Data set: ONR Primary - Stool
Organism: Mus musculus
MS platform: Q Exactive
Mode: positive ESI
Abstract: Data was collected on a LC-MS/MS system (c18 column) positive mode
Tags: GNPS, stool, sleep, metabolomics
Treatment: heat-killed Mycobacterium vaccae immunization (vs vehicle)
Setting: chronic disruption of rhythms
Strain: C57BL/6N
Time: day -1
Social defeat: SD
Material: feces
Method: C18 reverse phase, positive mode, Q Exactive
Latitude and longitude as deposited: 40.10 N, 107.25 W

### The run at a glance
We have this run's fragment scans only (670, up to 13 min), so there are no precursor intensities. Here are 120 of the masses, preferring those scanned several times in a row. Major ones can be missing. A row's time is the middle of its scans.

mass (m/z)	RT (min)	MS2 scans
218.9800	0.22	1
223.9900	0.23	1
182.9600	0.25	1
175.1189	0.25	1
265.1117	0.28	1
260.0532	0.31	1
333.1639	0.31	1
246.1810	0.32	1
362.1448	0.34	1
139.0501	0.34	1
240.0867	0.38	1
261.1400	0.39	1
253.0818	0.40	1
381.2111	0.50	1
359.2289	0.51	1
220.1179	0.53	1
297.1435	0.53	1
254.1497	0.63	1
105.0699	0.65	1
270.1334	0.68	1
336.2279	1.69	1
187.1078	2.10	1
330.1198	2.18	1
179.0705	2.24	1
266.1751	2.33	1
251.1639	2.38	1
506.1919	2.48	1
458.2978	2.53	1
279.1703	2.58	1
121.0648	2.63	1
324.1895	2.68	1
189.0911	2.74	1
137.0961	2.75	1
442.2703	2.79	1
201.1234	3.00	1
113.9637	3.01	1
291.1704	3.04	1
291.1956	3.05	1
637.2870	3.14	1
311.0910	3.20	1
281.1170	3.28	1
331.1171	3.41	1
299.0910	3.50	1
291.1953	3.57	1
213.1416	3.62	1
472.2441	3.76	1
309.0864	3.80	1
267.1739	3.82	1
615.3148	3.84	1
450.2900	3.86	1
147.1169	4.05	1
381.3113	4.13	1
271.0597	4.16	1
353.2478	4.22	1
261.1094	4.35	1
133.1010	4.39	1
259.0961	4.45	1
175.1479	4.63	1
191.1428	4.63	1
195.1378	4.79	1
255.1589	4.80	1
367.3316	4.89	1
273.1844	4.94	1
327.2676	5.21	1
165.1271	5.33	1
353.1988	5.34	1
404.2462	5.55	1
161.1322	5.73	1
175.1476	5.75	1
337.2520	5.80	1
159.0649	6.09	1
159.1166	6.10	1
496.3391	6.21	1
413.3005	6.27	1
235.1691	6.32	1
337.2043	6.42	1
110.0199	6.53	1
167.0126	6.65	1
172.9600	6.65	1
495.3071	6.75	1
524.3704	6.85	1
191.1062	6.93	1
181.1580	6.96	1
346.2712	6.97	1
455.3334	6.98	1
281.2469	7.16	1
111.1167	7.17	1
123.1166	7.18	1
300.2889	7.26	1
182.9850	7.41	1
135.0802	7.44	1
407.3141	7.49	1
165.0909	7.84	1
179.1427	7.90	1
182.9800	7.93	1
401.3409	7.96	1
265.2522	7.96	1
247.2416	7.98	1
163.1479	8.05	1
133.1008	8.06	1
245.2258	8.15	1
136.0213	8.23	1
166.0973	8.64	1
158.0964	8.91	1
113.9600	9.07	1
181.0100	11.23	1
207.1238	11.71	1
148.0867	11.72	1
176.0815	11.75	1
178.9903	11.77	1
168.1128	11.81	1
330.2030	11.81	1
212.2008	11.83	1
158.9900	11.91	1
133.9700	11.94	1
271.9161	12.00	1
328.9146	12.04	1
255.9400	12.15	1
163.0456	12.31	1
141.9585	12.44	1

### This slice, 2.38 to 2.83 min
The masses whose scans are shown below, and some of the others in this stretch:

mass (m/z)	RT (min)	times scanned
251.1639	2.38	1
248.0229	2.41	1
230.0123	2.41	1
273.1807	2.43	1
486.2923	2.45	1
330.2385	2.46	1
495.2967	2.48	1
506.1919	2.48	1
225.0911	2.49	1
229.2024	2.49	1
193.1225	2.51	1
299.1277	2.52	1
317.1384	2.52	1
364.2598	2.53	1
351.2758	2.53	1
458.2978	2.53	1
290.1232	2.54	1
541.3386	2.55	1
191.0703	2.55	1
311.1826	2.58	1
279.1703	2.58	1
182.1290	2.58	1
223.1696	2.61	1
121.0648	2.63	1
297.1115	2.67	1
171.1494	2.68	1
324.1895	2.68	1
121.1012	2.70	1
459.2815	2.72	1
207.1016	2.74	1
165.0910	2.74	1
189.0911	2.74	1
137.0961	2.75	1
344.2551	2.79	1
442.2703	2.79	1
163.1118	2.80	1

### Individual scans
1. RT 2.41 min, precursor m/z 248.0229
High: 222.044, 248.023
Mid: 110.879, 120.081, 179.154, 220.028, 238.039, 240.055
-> Reads as calcium adduct ion (CaC10H10NO4+). Confidence 0.82.

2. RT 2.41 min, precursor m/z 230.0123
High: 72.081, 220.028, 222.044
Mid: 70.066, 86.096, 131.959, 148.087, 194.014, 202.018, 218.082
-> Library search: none. Formula: undetermined. Losses from the precursor: CO to 202.018.

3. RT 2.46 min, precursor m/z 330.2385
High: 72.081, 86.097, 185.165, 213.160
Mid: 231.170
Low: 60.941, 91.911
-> Likely formula C16H31N3O4 ([M+H]+, ion C16H32N3O4+). Confidence 0.99.
Candidates for C16H31N3O4 [M+H]+, with the chance of each:
0.11 Leu-Val-Val, CC(C)CC(N)C(=O)NC(C(=O)NC(C(=O)O)C(C)C)C(C)C
0.05 Ile-Val-Val, CCC(C)C(N)C(=O)NC(C(=O)NC(C(=O)O)C(C)C)C(C)C
0.05 Val-Ile-Val, CCC(C)C(NC(=O)C(N)C(C)C)C(=O)NC(C(=O)O)C(C)C
0.03 Val-Leu-Val, CC(C)CC(NC(=O)C(N)C(C)C)C(=O)NC(C(=O)O)C(C)C
0.76 not listed
Assigned peaks:
231.170 = C11H23N2O3+ (C5H9NO lost)
213.160 = C11H21N2O2+ (C5H11NO2 lost)
185.165 = C10H21N2O+ (C6H11NO3 lost)
86.097 = C5H12N+
72.081 = C4H10N+

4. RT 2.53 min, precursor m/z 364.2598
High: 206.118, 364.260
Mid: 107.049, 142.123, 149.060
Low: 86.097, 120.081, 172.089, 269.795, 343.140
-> Likely formula C20H33N3O3 ([M+H]+, ion C20H34N3O3+). Confidence 0.79.
Candidates for C20H33N3O3 [M+H]+, with the chance of each:
0.17 CCCC(=O)NCCCCNCCCNC(=O)CCc1ccc(O)cc1 (in silico)
0.83 not listed
Assigned peaks:
364.260 = precursor
206.118 = C12H16NO2+ (C8H18N2O lost)
149.060 = C9H9O2+
142.123 = C8H16NO+
107.049 = C7H7O+

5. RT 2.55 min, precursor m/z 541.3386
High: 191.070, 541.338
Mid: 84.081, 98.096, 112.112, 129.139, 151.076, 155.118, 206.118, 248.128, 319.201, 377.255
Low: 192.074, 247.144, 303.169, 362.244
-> Likely formula C30H44N4O5 ([M+H]+, ion C30H45N4O5+). Confidence 0.90.
Assigned peaks:
541.338 = precursor
377.255 = C20H33N4O3+ (C10H12O2 lost)
362.244 = C20H32N3O3+ (C10H13NO2 lost)
319.201 = C18H27N2O3+
248.128 = C14H18NO3+
247.144 = C14H19N2O2+
206.118 = C12H16NO2+
191.070 = C11H11O3+
155.118 = C8H15N2O+
151.076 = C9H11O2+
129.139 = C7H17N2+
112.112 = C7H14N+
98.096 = C6H12N+
84.081 = C5H10N+

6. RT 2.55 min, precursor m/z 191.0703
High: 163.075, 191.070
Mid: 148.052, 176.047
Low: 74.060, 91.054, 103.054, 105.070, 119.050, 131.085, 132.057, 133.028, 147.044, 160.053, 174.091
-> Ion formula C11H11O3+; adduct and structure open. Confidence 1.00. Class: Cinnamic acids and derivatives.
Assigned peaks:
191.070 = precursor
176.047 = C10H8O3+•
163.075 = C10H11O2+ (CO lost)
148.052 = C9H8O2+•
105.070 = C8H9+ (C3H2O3 lost)
103.054 = C8H7+ (C3H4O3 lost)

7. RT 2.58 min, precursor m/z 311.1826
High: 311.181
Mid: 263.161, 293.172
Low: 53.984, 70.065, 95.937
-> Ion formula probably C15H28NaO5+. Confidence 0.51.
Assigned peaks:
311.181 = precursor
293.172 = C15H26NaO4+ (H2O lost)
263.161 = C14H24NaO3+ (CH4O2 lost)

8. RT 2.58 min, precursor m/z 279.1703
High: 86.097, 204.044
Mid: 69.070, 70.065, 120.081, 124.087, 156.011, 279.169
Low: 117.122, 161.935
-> Likely formula C15H22N2O3 ([M+H]+, ion C15H23N2O3+). Confidence 0.96. Class: Carboxylic acids and derivatives.
Candidates for C15H22N2O3 [M+H]+, with the chance of each:
0.16 H-Ile-Phe, CCC(C)C(N)C(=O)NC(Cc1ccccc1)C(=O)O
0.12 H-Leu-Phe-OH, CC(C)CC(N)C(=O)NC(Cc1ccccc1)C(=O)O
0.72 not listed
Assigned peaks:
279.169 = precursor
120.081 = C8H10N+ (C7H13NO3 lost)
86.097 = C5H12N+ (C10H11NO3 lost)
70.065 = C4H8N+
69.070 = C5H9+

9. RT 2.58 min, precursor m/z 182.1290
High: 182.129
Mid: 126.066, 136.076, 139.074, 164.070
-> Ion formula probably C9H16N3O+. Confidence 0.58.
Assigned peaks:
182.129 = precursor
139.074 = C6H9N3O+•
136.076 = C8H10NO+ (CH6N2 lost)
126.066 = C5H8N3O+ (C4H8 lost)

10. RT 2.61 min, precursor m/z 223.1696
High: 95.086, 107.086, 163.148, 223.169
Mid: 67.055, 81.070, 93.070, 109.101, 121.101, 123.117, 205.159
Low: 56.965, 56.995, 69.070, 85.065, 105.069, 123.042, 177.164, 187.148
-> Ion formula C14H23O2+; adduct and structure open. Confidence 1.00.
Assigned peaks:
223.169 = precursor
205.159 = C14H21O+ (H2O lost)
163.148 = C12H19+ (C2H4O2 lost)
123.117 = C9H15+ (C5H8O2 lost)
121.101 = C9H13+ (C5H10O2 lost)
109.101 = C8H13+ (C6H10O2 lost)
107.086 = C8H11+ (C6H12O2 lost)
105.069 = C8H9+ (C6H14O2 lost)
95.086 = C7H11+ (C7H12O2 lost)
93.070 = C7H9+ (C7H14O2 lost)
81.070 = C6H9+ (C8H14O2 lost)
67.055 = C5H7+ (C9H16O2 lost)

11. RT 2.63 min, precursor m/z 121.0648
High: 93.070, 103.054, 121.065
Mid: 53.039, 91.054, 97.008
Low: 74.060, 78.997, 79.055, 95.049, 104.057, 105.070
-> Ion formula C8H9O+; adduct and structure open. Confidence 1.00.
Assigned peaks:
121.065 = precursor
103.054 = C8H7+ (H2O lost)
95.049 = C6H7O+ (C2H2 lost)
93.070 = C7H9+ (CO lost)
91.054 = C7H7+ (CH2O lost)
79.055 = C6H7+ (C2H2O lost)
53.039 = C4H5+ (C4H4O lost)

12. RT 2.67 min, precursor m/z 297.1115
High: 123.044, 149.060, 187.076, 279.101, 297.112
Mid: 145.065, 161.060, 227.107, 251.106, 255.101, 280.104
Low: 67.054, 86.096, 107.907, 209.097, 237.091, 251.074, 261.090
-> Ion formula C18H17O4+; adduct and structure open. Confidence 1.00.
Assigned peaks:
297.112 = precursor
279.101 = C18H15O3+ (H2O lost)
255.101 = C16H15O3+ (C2H2O lost)
251.106 = C17H15O2+ (CH2O2 lost)
237.091 = C16H13O2+ (C2H4O2 lost)
227.107 = C15H15O2+ (C3H2O2 lost)
187.076 = C12H11O2+ (C6H6O2 lost)
161.060 = C10H9O2+ (C8H8O2 lost)
149.060 = C9H9O2+ (C9H8O2 lost)
145.065 = C10H9O+ (C8H8O3 lost)
123.044 = C7H7O2+ (C11H10O2 lost)

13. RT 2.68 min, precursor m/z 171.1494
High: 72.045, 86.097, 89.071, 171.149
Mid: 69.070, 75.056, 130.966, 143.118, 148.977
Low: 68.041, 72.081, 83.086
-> Likely formula C9H18N2O ([M+H]+, ion C9H19N2O+). Confidence 0.95.
Candidates for C9H18N2O [M+H]+, with the chance of each:
0.17 3-Cyclohexyl-1,1-dimethylurea, CN(C)C(=O)NC1CCCCC1
0.83 not listed
Assigned peaks:
171.149 = precursor
143.118 = C7H15N2O+ (C2H4 lost)
89.071 = C3H9N2O+ (C6H10 lost)
86.097 = C5H12N+ (C4H7NO lost)
83.086 = C6H11+ (C3H8N2O lost)
75.056 = C2H7N2O+ (C7H12 lost)
72.081 = C4H10N+ (C5H9NO lost)
72.045 = C3H6NO+ (C6H13N lost)
69.070 = C5H9+ (C4H10N2O lost)

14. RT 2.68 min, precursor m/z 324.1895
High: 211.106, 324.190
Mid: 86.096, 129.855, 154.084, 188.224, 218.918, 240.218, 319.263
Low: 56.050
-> Ion formula probably C14H27N3NaO4+. Confidence 0.74.
Assigned peaks:
324.190 = precursor
211.106 = C8H16N2NaO3+ (C6H11NO lost)
154.084 = C6H13NNaO2+ (C8H14N2O2 lost)
86.096 = C5H12N+
56.050 = C3H6N+

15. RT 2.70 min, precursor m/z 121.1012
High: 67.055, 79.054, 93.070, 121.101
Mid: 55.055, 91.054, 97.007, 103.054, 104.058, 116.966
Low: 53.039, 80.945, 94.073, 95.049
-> Ion formula C9H13+; adduct and structure open. Confidence 1.00.
Assigned peaks:
121.101 = precursor
93.070 = C7H9+ (C2H4 lost)
91.054 = C7H7+ (C2H6 lost)
79.054 = C6H7+ (C3H6 lost)
67.055 = C5H7+ (C4H6 lost)
55.055 = C4H7+ (C5H6 lost)
53.039 = C4H5+ (C5H8 lost)

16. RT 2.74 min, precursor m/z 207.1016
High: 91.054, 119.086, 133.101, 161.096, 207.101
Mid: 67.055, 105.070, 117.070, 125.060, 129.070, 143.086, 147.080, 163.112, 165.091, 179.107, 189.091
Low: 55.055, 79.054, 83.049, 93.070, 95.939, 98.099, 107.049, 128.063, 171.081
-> Ion formula C12H15O3+; adduct and structure open. Confidence 1.00.
Assigned peaks:
207.101 = precursor
189.091 = C12H13O2+ (H2O lost)
179.107 = C11H15O2+ (CO lost)
165.091 = C10H13O2+ (C2H2O lost)
163.112 = C11H15O+ (CO2 lost)
161.096 = C11H13O+ (CH2O2 lost)
147.080 = C10H11O+ (C2H4O2 lost)
143.086 = C11H11+ (CH2O2 + H2O lost)
133.101 = C10H13+ (C2H2O3 lost)
129.070 = C10H9+ (C2H6O3 lost)
125.060 = C7H9O2+ (C5H6O lost)
119.086 = C9H11+ (C3H4O3 lost)
117.070 = C9H9+ (C3H6O3 lost)
107.049 = C7H7O+ (C5H8O2 lost)
105.070 = C8H9+ (C4H6O3 lost)
93.070 = C7H9+ (C5H6O3 lost)
91.054 = C7H7+ (C5H8O3 lost)
83.049 = C5H7O+ (C7H8O2 lost)
79.054 = C6H7+ (C6H8O3 lost)
67.055 = C5H7+ (C7H8O3 lost)

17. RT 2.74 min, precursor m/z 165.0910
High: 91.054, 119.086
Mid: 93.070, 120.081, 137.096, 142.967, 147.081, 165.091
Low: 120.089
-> Ion formula C10H13O2+; adduct and structure open. May be an in-source fragment. Confidence 1.00.
Assigned peaks:
165.091 = precursor
147.081 = C10H11O+ (H2O lost)
137.096 = C9H13O+ (CO lost)
119.086 = C9H11+ (CH2O2 lost)
93.070 = C7H9+ (C3H4O2 lost)
91.054 = C7H7+ (C3H6O2 lost)

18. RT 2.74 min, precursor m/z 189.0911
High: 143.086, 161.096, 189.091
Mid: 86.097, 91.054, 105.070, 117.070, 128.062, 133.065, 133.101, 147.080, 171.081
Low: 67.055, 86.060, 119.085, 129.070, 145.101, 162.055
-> Ion formula C12H13O2+; adduct and structure open. Confidence 1.00.
Assigned peaks:
189.091 = precursor
171.081 = C12H11O+ (H2O lost)
161.096 = C11H13O+ (CO lost)
147.080 = C10H11O+ (C2H2O lost)
143.086 = C11H11+ (CH2O2 lost)
133.101 = C10H13+ (C2O2 lost)
133.065 = C9H9O+ (C3H4O lost)
117.070 = C9H9+ (C3H4O2 lost)
105.070 = C8H9+ (C4H4O2 lost)
91.054 = C7H7+ (C5H6O2 lost)

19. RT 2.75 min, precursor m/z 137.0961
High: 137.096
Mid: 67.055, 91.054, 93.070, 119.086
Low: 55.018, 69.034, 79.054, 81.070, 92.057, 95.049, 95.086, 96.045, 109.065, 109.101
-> Ion formula C9H13O+; adduct and structure open. Confidence 1.00.
Assigned peaks:
137.096 = precursor
119.086 = C9H11+ (H2O lost)
109.101 = C8H13+ (CO lost)
109.065 = C7H9O+ (C2H4 lost)
95.086 = C7H11+ (C2H2O lost)
95.049 = C6H7O+ (C3H6 lost)
93.070 = C7H9+ (C2H4O lost)
91.054 = C7H7+ (C2H6O lost)
81.070 = C6H9+ (C3H4O lost)
79.054 = C6H7+ (C3H6O lost)
69.034 = C4H5O+ (C5H8 lost)
67.055 = C5H7+ (C4H6O lost)
55.018 = C3H3O+ (C6H10 lost)

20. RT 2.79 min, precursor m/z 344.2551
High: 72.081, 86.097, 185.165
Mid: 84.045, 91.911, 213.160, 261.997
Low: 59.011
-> Likely formula C17H33N3O4 ([M+H]+, ion C17H34N3O4+). Confidence 0.97. Class: Polypeptides.
Candidates for C17H33N3O4 [M+H]+, with the chance of each:
0.06 Val-Ile-Ile, CCC(C)C(NC(=O)C(NC(=O)C(N)C(C)C)C(C)CC)C(=O)O
0.04 Val-Ile-Leu, CCC(C)C(NC(=O)C(N)C(C)C)C(=O)NC(CC(C)C)C(=O)O
0.03 Val-Leu-Ile, CCC(C)C(NC(=O)C(CC(C)C)NC(=O)C(N)C(C)C)C(=O)O
0.87 not listed
Assigned peaks:
213.160 = C11H21N2O2+ (C6H13NO2 lost)
185.165 = C10H21N2O+ (C7H13NO3 lost)
86.097 = C5H12N+
84.045 = C4H6NO+
72.081 = C4H10N+

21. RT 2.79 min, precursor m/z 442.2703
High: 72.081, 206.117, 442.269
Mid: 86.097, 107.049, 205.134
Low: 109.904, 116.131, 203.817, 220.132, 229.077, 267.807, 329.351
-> Likely formula C25H35N3O4 ([M+H]+, ion C25H36N3O4+). Confidence 0.93. Class: Phenols.
Candidates for C25H35N3O4 [M+H]+, with the chance of each:
0.17 NCCCCN(CCCNC(=O)CCc1ccc(O)cc1)C(=O)CCc1ccc(O)cc1 (in silico)
0.03 O=C(CCc1ccc(O)cc1)NCCCCNCCCNC(=O)CCc1ccc(O)cc1 (in silico)
0.80 not listed
Assigned peaks:
442.269 = precursor
220.132 = C13H18NO2+
206.117 = C12H16NO2+
205.134 = C12H17N2O+
107.049 = C7H7O+
86.097 = C5H12N+
72.081 = C4H10N+

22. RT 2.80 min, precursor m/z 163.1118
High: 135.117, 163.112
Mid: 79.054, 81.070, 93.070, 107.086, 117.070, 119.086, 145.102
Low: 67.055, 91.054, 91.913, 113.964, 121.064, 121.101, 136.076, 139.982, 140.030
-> Ion formula C11H15O+; adduct and structure open. Confidence 1.00.
Assigned peaks:
163.112 = precursor
145.102 = C11H13+ (H2O lost)
135.117 = C10H15+ (CO lost)
121.101 = C9H13+ (C2H2O lost)
121.064 = C8H9O+ (C3H6 lost)
119.086 = C9H11+ (C2H4O lost)
117.070 = C9H9+ (C2H6O lost)
107.086 = C8H11+ (C3H4O lost)
93.070 = C7H9+ (C4H6O lost)
91.054 = C7H7+ (C4H8O lost)
81.070 = C6H9+ (C5H6O lost)
79.054 = C6H7+ (C5H8O lost)
67.055 = C5H7+ (C6H8O lost)

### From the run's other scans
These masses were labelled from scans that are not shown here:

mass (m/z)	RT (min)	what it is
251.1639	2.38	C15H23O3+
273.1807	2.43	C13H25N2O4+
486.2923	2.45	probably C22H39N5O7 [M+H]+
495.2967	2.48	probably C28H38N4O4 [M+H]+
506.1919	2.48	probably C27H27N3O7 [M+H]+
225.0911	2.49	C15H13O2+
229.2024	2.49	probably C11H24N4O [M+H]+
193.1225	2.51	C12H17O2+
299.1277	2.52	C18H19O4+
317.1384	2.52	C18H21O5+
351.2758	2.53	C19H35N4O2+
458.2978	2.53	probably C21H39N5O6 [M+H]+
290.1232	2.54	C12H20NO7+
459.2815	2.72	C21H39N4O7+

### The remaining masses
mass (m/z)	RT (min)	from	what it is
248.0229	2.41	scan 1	probably a calcium adduct ion
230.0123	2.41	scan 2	unlabelled
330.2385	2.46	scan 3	probably C16H31N3O4 [M+H]+
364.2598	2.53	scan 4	probably C20H33N3O3 [M+H]+
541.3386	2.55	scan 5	probably C30H44N4O5 [M+H]+
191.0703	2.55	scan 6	C11H11O3+
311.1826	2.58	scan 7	tentatively C15H28NaO5+
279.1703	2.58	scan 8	probably C15H22N2O3 [M+H]+
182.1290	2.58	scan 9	tentatively C9H16N3O+
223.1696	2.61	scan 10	C14H23O2+
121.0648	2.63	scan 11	C8H9O+
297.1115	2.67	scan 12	C18H17O4+
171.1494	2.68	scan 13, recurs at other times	probably C9H18N2O [M+H]+ (perhaps background, or a peak's tail)
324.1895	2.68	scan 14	tentatively C14H27N3NaO4+
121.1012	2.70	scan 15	C9H13+
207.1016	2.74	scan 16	C12H15O3+
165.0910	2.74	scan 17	C10H13O2+
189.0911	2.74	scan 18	C12H13O2+
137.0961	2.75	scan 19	C9H13O+
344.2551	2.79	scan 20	probably C17H33N3O4 [M+H]+
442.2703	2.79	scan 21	probably C25H35N3O4 [M+H]+
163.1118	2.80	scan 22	C11H15O+